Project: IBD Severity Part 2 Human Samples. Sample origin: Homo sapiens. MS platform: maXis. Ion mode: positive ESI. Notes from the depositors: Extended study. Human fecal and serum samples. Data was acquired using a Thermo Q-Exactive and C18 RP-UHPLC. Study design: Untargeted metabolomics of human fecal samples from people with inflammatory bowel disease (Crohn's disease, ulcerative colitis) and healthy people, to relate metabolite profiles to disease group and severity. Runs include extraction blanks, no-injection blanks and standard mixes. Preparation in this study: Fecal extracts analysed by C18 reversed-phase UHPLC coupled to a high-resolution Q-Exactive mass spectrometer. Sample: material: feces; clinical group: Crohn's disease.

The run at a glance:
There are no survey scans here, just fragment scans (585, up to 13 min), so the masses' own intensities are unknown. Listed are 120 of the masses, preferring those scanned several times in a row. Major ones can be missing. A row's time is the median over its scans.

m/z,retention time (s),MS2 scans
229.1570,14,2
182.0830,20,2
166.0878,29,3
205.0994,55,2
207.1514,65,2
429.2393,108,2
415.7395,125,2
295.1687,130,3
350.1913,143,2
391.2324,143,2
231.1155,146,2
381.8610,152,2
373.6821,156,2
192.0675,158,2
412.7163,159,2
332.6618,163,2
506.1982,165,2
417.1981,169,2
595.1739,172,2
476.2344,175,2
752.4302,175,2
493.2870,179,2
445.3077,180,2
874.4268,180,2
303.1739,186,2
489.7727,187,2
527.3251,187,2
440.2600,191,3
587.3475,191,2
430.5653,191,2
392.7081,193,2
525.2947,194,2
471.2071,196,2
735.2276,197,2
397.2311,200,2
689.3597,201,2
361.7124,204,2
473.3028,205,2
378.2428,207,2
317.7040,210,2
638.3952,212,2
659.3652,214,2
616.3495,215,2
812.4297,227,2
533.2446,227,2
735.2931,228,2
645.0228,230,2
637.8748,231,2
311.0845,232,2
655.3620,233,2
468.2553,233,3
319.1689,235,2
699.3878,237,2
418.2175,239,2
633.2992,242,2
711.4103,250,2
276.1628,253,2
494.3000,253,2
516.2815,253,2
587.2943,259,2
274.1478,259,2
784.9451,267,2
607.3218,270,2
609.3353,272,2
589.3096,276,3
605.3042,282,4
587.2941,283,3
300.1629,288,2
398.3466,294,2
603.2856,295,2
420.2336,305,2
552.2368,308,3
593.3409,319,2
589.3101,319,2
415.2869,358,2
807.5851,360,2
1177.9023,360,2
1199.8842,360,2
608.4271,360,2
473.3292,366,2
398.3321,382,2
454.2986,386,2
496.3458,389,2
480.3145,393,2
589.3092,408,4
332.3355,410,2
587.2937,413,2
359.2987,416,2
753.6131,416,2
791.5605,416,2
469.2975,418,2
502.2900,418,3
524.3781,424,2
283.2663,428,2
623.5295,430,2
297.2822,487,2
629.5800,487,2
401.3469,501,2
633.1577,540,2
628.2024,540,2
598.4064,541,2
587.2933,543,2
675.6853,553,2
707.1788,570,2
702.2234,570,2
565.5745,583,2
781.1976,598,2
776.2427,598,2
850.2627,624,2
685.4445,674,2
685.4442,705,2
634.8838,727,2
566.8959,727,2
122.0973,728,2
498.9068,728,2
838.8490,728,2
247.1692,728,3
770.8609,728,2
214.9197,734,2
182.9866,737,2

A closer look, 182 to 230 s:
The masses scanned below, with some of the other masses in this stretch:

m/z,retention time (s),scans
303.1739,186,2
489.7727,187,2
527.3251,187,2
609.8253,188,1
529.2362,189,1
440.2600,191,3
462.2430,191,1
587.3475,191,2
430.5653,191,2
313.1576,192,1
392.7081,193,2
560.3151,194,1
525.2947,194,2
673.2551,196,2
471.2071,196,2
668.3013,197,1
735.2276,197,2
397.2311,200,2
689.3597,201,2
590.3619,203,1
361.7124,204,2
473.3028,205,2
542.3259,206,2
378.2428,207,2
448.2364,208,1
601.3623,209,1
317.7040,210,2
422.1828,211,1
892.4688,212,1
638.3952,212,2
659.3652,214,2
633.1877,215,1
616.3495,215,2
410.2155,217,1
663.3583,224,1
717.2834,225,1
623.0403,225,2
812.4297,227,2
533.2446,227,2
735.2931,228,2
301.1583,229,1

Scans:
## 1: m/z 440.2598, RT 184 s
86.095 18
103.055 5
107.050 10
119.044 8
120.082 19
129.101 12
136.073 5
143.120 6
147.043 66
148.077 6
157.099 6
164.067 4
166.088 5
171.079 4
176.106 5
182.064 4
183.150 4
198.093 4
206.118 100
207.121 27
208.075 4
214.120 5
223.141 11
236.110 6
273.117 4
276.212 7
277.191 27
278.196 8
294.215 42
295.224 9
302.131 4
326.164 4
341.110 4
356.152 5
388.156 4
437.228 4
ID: Tentative composition C25H34N3O4+. This scan alone may not settle the call. (p = 0.72).
Chance of each structure for C25H33N3O4 [M+H]+: 0.06 O=C(C=Cc1ccc(O)cc1)NCCCCNCCCNC(=O)CCc1ccc(O)cc1 (in silico); 0.05 NCCCCN(CCCNC(=O)CCc1ccc(O)cc1)C(=O)C=Cc1ccc(O)cc1 (in silico); 0.89 other
Assigned peaks: 86.095 C5H12N+; 103.055 C8H7+; 107.050 C7H7O+; 119.044 C3H7N2O3+; 120.082 C8H10N+; 129.101 C6H13N2O+; 136.073 C8H10NO+; 147.043 C9H7O2+; 148.077 C9H10NO+; 157.099 C12H13+; 171.079 C12H11O+; 176.106 C11H14NO+; 183.150 C10H19N2O+; 206.118 C12H16NO2+; 208.075 C14H10NO+; 214.120 C14H16NO+; 223.141 C12H19N2O2+; 294.215 C16H28N3O2+ (loss of C9H6O2); 326.164 C22H20N3+

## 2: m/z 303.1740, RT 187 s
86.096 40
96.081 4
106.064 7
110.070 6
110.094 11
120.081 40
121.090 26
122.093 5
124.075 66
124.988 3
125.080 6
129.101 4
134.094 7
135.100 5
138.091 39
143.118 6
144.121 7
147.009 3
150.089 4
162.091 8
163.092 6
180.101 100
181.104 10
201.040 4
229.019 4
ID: Tentative composition C17H23N2O3+. This scan alone may not settle the call. (p = 0.85).
Assigned peaks: 86.096 C5H12N+; 106.064 C7H8N+ (loss of C10H15NO3); 120.081 C8H10N+ (loss of C9H13NO3); 124.075 C7H10NO+ (loss of C10H13NO2); 134.094 C9H12N+ (loss of C8H11NO3); 135.100 C6H15O3+ (loss of C11H8N2); 138.091 C8H12NO+ (loss of C9H11NO2); 143.118 C7H15N2O+ (loss of C10H8O2); 162.091 C10H12NO+ (loss of C7H11NO2); 180.101 C10H14NO2+ (loss of C7H9NO)

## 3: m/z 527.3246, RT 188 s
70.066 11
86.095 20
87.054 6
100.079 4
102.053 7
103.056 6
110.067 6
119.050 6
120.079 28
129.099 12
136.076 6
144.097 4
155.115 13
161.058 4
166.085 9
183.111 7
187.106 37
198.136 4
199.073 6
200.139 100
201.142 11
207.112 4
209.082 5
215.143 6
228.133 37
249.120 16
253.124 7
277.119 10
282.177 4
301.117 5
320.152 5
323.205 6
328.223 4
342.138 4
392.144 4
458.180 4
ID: Ion C24H43N6O7+, likely [M+H]+ of C24H42N6O7; structure open. (p = 0.89). Likely class: Polypeptides. This scan alone may not settle the call.
Assigned peaks: 70.066 C4H8N+; 86.095 C5H12N+; 87.054 C3H7N2O+; 119.050 C8H7O+; 120.079 C8H10N+; 136.076 C8H10NO+; 166.085 C9H12NO2+; 183.111 C9H15N2O2+; 187.106 C8H15N2O3+; 200.139 C9H18N3O2+; 207.112 C11H15N2O2+; 209.082 C12H9N4+; 215.143 C15H19O+; 228.133 C10H18N3O3+; 320.152 C11H22N5O6+; 342.138 C13H20N5O6+ (loss of C11H23NO)

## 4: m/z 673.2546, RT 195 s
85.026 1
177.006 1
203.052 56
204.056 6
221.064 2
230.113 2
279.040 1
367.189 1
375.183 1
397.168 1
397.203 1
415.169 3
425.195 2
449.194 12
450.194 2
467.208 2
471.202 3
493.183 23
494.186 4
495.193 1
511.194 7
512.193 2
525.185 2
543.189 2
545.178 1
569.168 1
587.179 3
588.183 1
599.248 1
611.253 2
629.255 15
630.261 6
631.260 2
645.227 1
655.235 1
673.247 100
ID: [M+Na]+ of C32H42O14; a weak lead is CC1(C)OC2CC(=O)OCC23C1CC(=O)C1(C)C3CCC(C)(C(OC2OC(CO)C(O)C(O)C2O)c2ccoc2)C12OC2C(=O)O or something close to it. (p = 0.55). Likely class: Prenol lipids.
Assigned peaks: 493.183 C26H30NaO8+ (loss of C6H12O6); 543.189 C28H31O11+; 629.255 C31H42NaO12+ (loss of CO2); 673.247 precursor

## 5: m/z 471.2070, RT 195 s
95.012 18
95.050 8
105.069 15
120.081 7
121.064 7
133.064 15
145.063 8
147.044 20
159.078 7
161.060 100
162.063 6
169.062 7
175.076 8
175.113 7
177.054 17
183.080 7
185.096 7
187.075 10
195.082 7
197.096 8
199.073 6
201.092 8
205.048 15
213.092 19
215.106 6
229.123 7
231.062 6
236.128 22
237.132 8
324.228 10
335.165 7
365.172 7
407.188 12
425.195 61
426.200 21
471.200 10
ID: Likely Limonin, CC1(C)OC2CC(=O)OCC23C1CC(=O)C1(C)C3CCC2(C)C(c3ccoc3)OC(=O)C3OC321 (C26H30O8, [M+H]+). (p = 0.83).
Chance of each structure for C26H30O8 [M+H]+: 0.83 Limonin, CC1(C)OC2CC(=O)OCC23C1CC(=O)C1(C)C3CCC2(C)C(c3ccoc3)OC(=O)C3OC321; 0.17 other
Assigned peaks: 95.012 C5H3O2+; 95.050 C6H7O+; 105.069 C8H9+; 121.064 C8H9O+; 133.064 C9H9O+; 145.063 C10H9O+; 147.044 C9H7O2+; 161.060 C10H9O2+; 169.062 C12H9O+; 175.076 C11H11O2+; 175.113 C12H15O+; 177.054 C10H9O3+; 183.080 C13H11O+; 185.096 C13H13O+; 187.075 C12H11O2+; 195.082 C14H11O+; 197.096 C14H13O+; 199.073 C13H11O2+; 201.092 C13H13O2+; 205.048 C11H9O4+; 213.092 C14H13O2+; 215.106 C14H15O2+; 229.123 C15H17O2+; 231.062 C13H11O4+; 365.172 C23H25O4+ (loss of C3H6O4); 407.188 C25H27O5+ (loss of CH2O2 + H2O); 425.195 C25H29O6+ (loss of CH2O2); 471.200 precursor

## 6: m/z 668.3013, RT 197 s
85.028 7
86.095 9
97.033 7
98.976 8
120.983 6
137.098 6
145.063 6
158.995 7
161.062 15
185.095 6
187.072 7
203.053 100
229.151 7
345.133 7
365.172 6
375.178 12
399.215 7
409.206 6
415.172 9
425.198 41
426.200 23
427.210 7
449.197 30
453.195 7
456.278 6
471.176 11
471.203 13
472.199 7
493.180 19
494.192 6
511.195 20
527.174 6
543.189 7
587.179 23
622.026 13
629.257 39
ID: Comes out with scan 4, and together they fit one molecule, C32H42O14, as [M+Na]+ there and [M+NH4]+ here. The ion is then C32H46NO14+.
Assigned peaks: 85.028 C4H5O2+; 145.063 C10H9O+; 185.095 C13H13O+; 203.053 C8H11O6+; 345.133 C19H21O6+; 365.172 C23H25O4+; 375.178 C21H27O6+; 399.215 C24H31O5+; 409.206 C18H33O10+; 415.172 C23H27O7+; 427.210 C25H31O6+; 449.197 C20H33O11+; 453.195 C19H33O12+; 511.195 C21H35O14+ (loss of C11H11N); 527.174 C24H31O13+ (loss of C8H15NO)

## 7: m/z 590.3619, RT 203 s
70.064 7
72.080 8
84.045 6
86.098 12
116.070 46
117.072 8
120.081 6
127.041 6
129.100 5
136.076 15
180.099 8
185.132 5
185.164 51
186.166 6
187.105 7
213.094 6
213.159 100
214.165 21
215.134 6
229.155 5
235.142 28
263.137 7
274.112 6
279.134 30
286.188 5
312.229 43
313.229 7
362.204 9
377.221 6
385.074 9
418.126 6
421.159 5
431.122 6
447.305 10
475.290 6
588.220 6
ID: [M+H]+ of C30H47N5O7; a weak lead is CC(C)CC(N)C(=O)NC(C(=O)NC(C(=O)NC(Cc1ccc(O)cc1)C(=O)N1CCCC1C(=O)O)C(C)C)C(C)C or something close to it. (p = 0.51).
Chance of each structure for C30H47N5O7 [M+H]+: 0.40 CC(C)CC(N)C(=O)NC(C(=O)NC(C(=O)NC(Cc1ccc(O)cc1)C(=O)N1CCCC1C(=O)O)C(C)C)C(C)C; 0.03 CC(C)CC(NC(=O)C(N)C(C)C)C(=O)NC(C(=O)NC(Cc1ccc(O)cc1)C(=O)N1CCCC1C(=O)O)C(C)C (in silico); 0.57 other
Assigned peaks: 70.064 C4H8N+; 72.080 C4H10N+; 84.045 C4H6NO+; 86.098 C5H12N+; 116.070 C5H10NO2+; 120.081 C8H10N+; 136.076 C8H10NO+; 185.132 C14H17+; 185.164 C10H21N2O+; 213.159 C11H21N2O2+; 235.142 C13H19N2O2+; 263.137 C14H19N2O3+; 274.112 C9H16N5O5+; 313.229 C20H29N2O+; 377.221 C19H29N4O4+; 475.290 C25H39N4O5+ (loss of C5H9NO2)

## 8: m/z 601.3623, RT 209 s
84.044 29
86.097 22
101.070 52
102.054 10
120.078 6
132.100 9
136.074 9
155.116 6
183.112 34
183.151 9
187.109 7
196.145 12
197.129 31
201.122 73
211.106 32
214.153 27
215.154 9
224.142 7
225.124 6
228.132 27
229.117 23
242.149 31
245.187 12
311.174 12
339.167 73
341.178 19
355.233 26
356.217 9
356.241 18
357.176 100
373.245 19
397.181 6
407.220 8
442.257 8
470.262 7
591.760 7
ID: Ion C27H49N6O9+, likely [M+H]+ of C27H48N6O9; structure open. (p = 0.89). Likely class: Carboxylic acids and derivatives.
Assigned peaks: 84.044 C4H6NO+; 86.097 C5H12N+; 101.070 C4H9N2O+; 102.054 C4H8NO2+; 120.078 C8H10N+; 136.074 C8H10NO+; 155.116 C8H15N2O+; 183.112 C9H15N2O2+; 201.122 C9H17N2O3+; 211.106 C10H15N2O3+; 214.153 C10H20N3O2+; 224.142 C16H18N+; 242.149 C11H20N3O3+; 311.174 C19H23N2O2+; 356.217 C17H30N3O5+; 357.176 C15H25N4O6+

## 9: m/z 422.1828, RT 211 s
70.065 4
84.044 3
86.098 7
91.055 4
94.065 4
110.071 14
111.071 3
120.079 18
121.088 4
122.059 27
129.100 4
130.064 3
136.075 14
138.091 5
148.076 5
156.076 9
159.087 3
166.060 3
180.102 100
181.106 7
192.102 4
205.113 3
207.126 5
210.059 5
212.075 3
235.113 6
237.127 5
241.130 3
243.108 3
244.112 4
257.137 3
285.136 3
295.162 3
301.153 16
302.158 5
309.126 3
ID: Tentative composition C21H28NO8+. Another ion of the same compound would help confirm this. (p = 0.54).
Assigned peaks: 86.098 C5H12N+; 120.079 C8H10N+; 122.059 C7H8NO+; 136.075 C8H10NO+; 138.091 C8H12NO+; 148.076 C9H10NO+; 180.102 C10H14NO2+; 210.059 C6H12NO7+; 237.127 C17H17O+ (loss of C4H11NO7); 244.112 C18H14N+

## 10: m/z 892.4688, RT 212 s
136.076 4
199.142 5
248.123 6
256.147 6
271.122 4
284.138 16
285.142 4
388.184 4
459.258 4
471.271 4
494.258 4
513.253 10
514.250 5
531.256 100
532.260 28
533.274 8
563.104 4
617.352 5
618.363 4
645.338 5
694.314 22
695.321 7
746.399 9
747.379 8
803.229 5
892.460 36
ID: [M+H]+ of C44H61N9O11; probably CC(C)C(N)C(=O)NC(C(=O)NC(Cc1ccc(O)cc1)C(=O)N1CCCC1C(=O)NC(Cc1c[nH]c2ccccc12)C(=O)NC(C(=O)NC(CCC(N)=O)C(=O)O)C(C)O)C(C)C or a near isomer. (p = 0.74). Likely class: Polypeptides.
Assigned peaks: 136.076 C8H10NO+; 563.104 C26H19N4O11+; 892.460 precursor

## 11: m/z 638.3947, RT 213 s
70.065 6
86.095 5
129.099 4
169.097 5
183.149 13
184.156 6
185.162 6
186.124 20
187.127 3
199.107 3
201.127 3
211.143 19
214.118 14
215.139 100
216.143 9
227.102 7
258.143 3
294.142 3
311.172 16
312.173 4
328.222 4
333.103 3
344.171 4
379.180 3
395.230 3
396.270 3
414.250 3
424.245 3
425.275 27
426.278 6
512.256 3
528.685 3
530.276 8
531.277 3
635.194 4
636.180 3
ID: Ion C30H52N7O8+, likely [M+H]+ of C30H51N7O8; structure open. (p = 0.86). Likely class: Polypeptides. This scan alone may not settle the call.
Assigned peaks: 70.065 C4H8N+; 86.095 C5H12N+; 169.097 C8H13N2O2+; 183.149 C10H19N2O+; 184.156 C8H18N5+; 211.143 C11H19N2O2+; 214.118 C9H16N3O3+; 215.139 C10H19N2O3+

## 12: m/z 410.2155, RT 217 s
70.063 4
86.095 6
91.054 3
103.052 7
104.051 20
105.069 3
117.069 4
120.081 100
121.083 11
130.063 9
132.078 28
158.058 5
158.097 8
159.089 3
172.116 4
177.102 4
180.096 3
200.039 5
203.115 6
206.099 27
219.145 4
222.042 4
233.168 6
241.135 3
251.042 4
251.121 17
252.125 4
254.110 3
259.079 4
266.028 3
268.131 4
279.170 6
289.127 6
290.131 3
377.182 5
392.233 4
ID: Ion C20H32N3O4S+, likely [M+H]+ of C20H31N3O4S; structure open. This scan alone may not settle the call. (p = 0.83).
Chance of each structure for C20H31N3O4S [M+H]+: 0.44 Met-Phe-Leu, CSCCC(N)C(=O)NC(Cc1ccccc1)C(=O)NC(CC(C)C)C(=O)O; 0.05 Met-Phe-Ile, CCC(C)C(NC(=O)C(Cc1ccccc1)NC(=O)C(N)CCSC)C(=O)O; 0.51 other
Assigned peaks: 70.063 C4H8N+; 86.095 C5H12N+; 103.052 C8H7+; 104.051 C4H10NS+; 120.081 C8H10N+; 130.063 C9H8N+; 158.058 C10H8NO+; 177.102 C10H13N2O+; 206.099 C12H16NS+; 233.168 C11H25N2OS+ (loss of C9H7NO3); 251.121 C13H19N2OS+ (loss of C7H13NO3); 289.127 C17H21O2S+ (loss of C3H11N3O2)

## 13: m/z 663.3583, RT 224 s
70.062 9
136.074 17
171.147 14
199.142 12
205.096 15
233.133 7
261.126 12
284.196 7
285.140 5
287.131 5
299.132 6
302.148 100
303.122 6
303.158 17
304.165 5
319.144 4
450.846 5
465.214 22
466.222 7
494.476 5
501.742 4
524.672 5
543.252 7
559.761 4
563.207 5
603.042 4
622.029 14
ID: [M+H]+ of C35H46N6O7; a weak lead is Tynorphin, CC(C)C(N)C(=O)NC(C(=O)NC(Cc1ccc(O)cc1)C(=O)N1CCCC1C(=O)NC(Cc1c[nH]c2ccccc12)C(=O)O)C(C)C or something close to it. This scan alone may not settle the call. (p = 0.56).
Assigned peaks: 171.147 C9H19N2O+; 199.142 C10H19N2O2+; 205.096 C11H13N2O2+; 302.148 C16H20N3O3+; 465.214 C25H29N4O5+ (loss of C10H18N2O2)

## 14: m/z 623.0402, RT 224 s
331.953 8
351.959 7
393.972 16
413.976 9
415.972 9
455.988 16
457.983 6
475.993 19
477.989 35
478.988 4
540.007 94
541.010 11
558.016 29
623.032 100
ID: Reads as inorganic or metal-containing ion. This scan alone may not settle the call. (p = 0.74)

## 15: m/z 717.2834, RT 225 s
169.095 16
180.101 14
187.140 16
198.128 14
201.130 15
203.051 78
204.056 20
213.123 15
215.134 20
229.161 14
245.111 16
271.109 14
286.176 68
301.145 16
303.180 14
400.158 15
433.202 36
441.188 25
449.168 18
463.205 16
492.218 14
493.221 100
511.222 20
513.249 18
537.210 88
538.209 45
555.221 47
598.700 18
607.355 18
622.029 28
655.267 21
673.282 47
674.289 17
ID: Tentative composition C34H46NaO15+. This scan alone may not settle the call. (p = 0.69).
Chance of each structure for C34H46O15 [M+Na]+: 0.17 Nomilin glucoside, CC(=O)OC1CC(=O)OC(C)(C)C2CC(=O)C3(C)C(CCC(C)(C(OC4OC(CO)C(O)C(O)C4O)c4ccoc4)C34OC4C(=O)O)C12C; 0.83 other
Assigned peaks: 203.051 C6H12NaO6+; 213.123 C13H18NaO+; 245.111 C13H18NaO3+; 449.168 C19H29O12+; 511.222 C27H36NaO8+; 655.267 C33H44NaO12+ (loss of CH2O3); 673.282 C33H46NaO13+ (loss of CO2)

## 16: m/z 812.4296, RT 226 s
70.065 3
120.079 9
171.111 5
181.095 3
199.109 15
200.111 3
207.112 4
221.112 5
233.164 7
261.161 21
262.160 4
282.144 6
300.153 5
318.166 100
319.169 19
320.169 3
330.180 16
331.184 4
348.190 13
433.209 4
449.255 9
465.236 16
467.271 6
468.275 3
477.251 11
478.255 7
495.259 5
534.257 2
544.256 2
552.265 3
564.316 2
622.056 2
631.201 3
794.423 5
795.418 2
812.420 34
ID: Tentative composition C40H58N7O11+. (p = 0.69).
Chance of each structure for C40H57N7O11 [M+H]+: 0.13 CC(C)CC(NC(=O)C(N)Cc1ccccc1)C(=O)NC(CO)C(=O)NC(Cc1ccccc1)C(=O)N1CCCC1C(=O)NC(C(=O)NC(C(=O)O)C(C)O)C(C)O (in silico); 0.87 other
Assigned peaks: 120.079 C8H10N+; 171.111 C8H15N2O2+; 207.112 C11H15N2O2+; 233.164 C14H21N2O+; 812.420 precursor

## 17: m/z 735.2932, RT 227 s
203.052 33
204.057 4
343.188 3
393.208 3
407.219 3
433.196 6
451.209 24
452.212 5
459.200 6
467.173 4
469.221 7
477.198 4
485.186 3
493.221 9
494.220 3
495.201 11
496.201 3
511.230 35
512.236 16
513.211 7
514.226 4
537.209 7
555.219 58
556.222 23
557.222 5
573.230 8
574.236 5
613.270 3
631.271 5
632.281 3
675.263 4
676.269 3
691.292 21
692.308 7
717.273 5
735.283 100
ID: [M+Na]+ of C34H48O16; a weak lead is Nomilinic acid glycoside, CC(=O)OC(CC(=O)O)C1(C)C(C(C)(C)O)CC(=O)C2(C)C1CCC(C)(C(OC1OC(CO)C(O)C(O)C1O)c1ccoc1)C21OC1C(=O)O or something close to it. (p = 0.52).
Chance of each structure for C34H48O16 [M+Na]+: 0.15 Nomilinic acid glycoside, CC(=O)OC(CC(=O)O)C1(C)C(C(C)(C)O)CC(=O)C2(C)C1CCC(C)(C(OC1OC(CO)C(O)C(O)C1O)c1ccoc1)C21OC1C(=O)O; 0.85 other
Assigned peaks: 433.196 C25H30NaO5+; 477.198 C21H33O12+; 555.219 C28H36NaO10+ (loss of C6H12O6); 691.292 C33H48NaO14+ (loss of CO2); 717.273 C34H46NaO15+ (loss of H2O); 735.283 precursor

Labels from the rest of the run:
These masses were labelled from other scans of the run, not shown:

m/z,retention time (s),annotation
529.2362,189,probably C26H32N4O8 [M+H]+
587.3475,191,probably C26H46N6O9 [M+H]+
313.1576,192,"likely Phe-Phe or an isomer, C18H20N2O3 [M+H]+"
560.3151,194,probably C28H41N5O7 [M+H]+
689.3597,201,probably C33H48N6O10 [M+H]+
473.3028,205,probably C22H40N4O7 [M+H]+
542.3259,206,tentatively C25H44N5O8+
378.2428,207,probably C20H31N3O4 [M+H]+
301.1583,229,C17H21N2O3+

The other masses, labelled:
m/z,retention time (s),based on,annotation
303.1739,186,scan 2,tentatively C17H23N2O3+
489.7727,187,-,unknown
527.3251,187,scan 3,probably C24H42N6O7 [M+H]+
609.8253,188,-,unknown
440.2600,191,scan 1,tentatively C25H34N3O4+
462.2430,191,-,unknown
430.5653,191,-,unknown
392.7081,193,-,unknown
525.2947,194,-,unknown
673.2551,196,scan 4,"tentatively CC1(C)OC2CC(=O)OCC23C1CC(=O)C1(C)C3CCC(C)(C(OC2OC(CO)C(O)C(O)C2O)c2ccoc2)C12OC2C(=O)O or an isomer, C32H42O14 [M+Na]+"
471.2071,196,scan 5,"likely Limonin, C26H30O8 [M+H]+"
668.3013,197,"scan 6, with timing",probably [M+NH4]+ of the molecule that gives 673.2551 (C32H42O14)
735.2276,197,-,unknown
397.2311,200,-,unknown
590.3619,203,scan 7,"tentatively CC(C)CC(N)C(=O)NC(C(=O)NC(C(=O)NC(Cc1ccc(O)cc1)C(=O)N1CCCC1C(=O)O)C(C)C)C(C)C or an isomer, C30H47N5O7 [M+H]+"
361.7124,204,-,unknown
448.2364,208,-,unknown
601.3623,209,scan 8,probably C27H48N6O9 [M+H]+
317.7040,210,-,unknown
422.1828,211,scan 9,tentatively C21H28NO8+
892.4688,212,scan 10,"likely CC(C)C(N)C(=O)NC(C(=O)NC(Cc1ccc(O)cc1)C(=O)N1CCCC1C(=O)NC(Cc1c[nH]c2ccccc12)C(=O)NC(C(=O)NC(CCC(N)=O)C(=O)O)C(C)O)C(C)C or an isomer, C44H61N9O11 [M+H]+"
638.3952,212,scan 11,probably C30H51N7O8 [M+H]+
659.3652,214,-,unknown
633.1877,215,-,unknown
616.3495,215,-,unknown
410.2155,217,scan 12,probably C20H31N3O4S [M+H]+
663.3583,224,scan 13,"tentatively Tynorphin or an isomer, C35H46N6O7 [M+H]+"
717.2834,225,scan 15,tentatively C34H46NaO15+
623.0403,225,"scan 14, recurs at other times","probably an inorganic or metal-containing ion (perhaps background, or a peak's tail)"
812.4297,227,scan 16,tentatively C40H58N7O11+
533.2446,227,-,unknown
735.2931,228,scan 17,"tentatively Nomilinic acid glycoside or an isomer, C34H48O16 [M+Na]+"

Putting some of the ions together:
- At 196 s, 2 masses probably come from one molecule, tentatively CC1(C)OC2CC(=O)OCC23C1CC(=O)C1(C)C3CCC(C)(C(OC2OC(CO)C(O)C(O)C2O)c2ccoc2)C12OC2C(=O)O or an isomer (C32H42O14): 673.2551 [M+Na]+ and 668.3013 [M+NH4]+.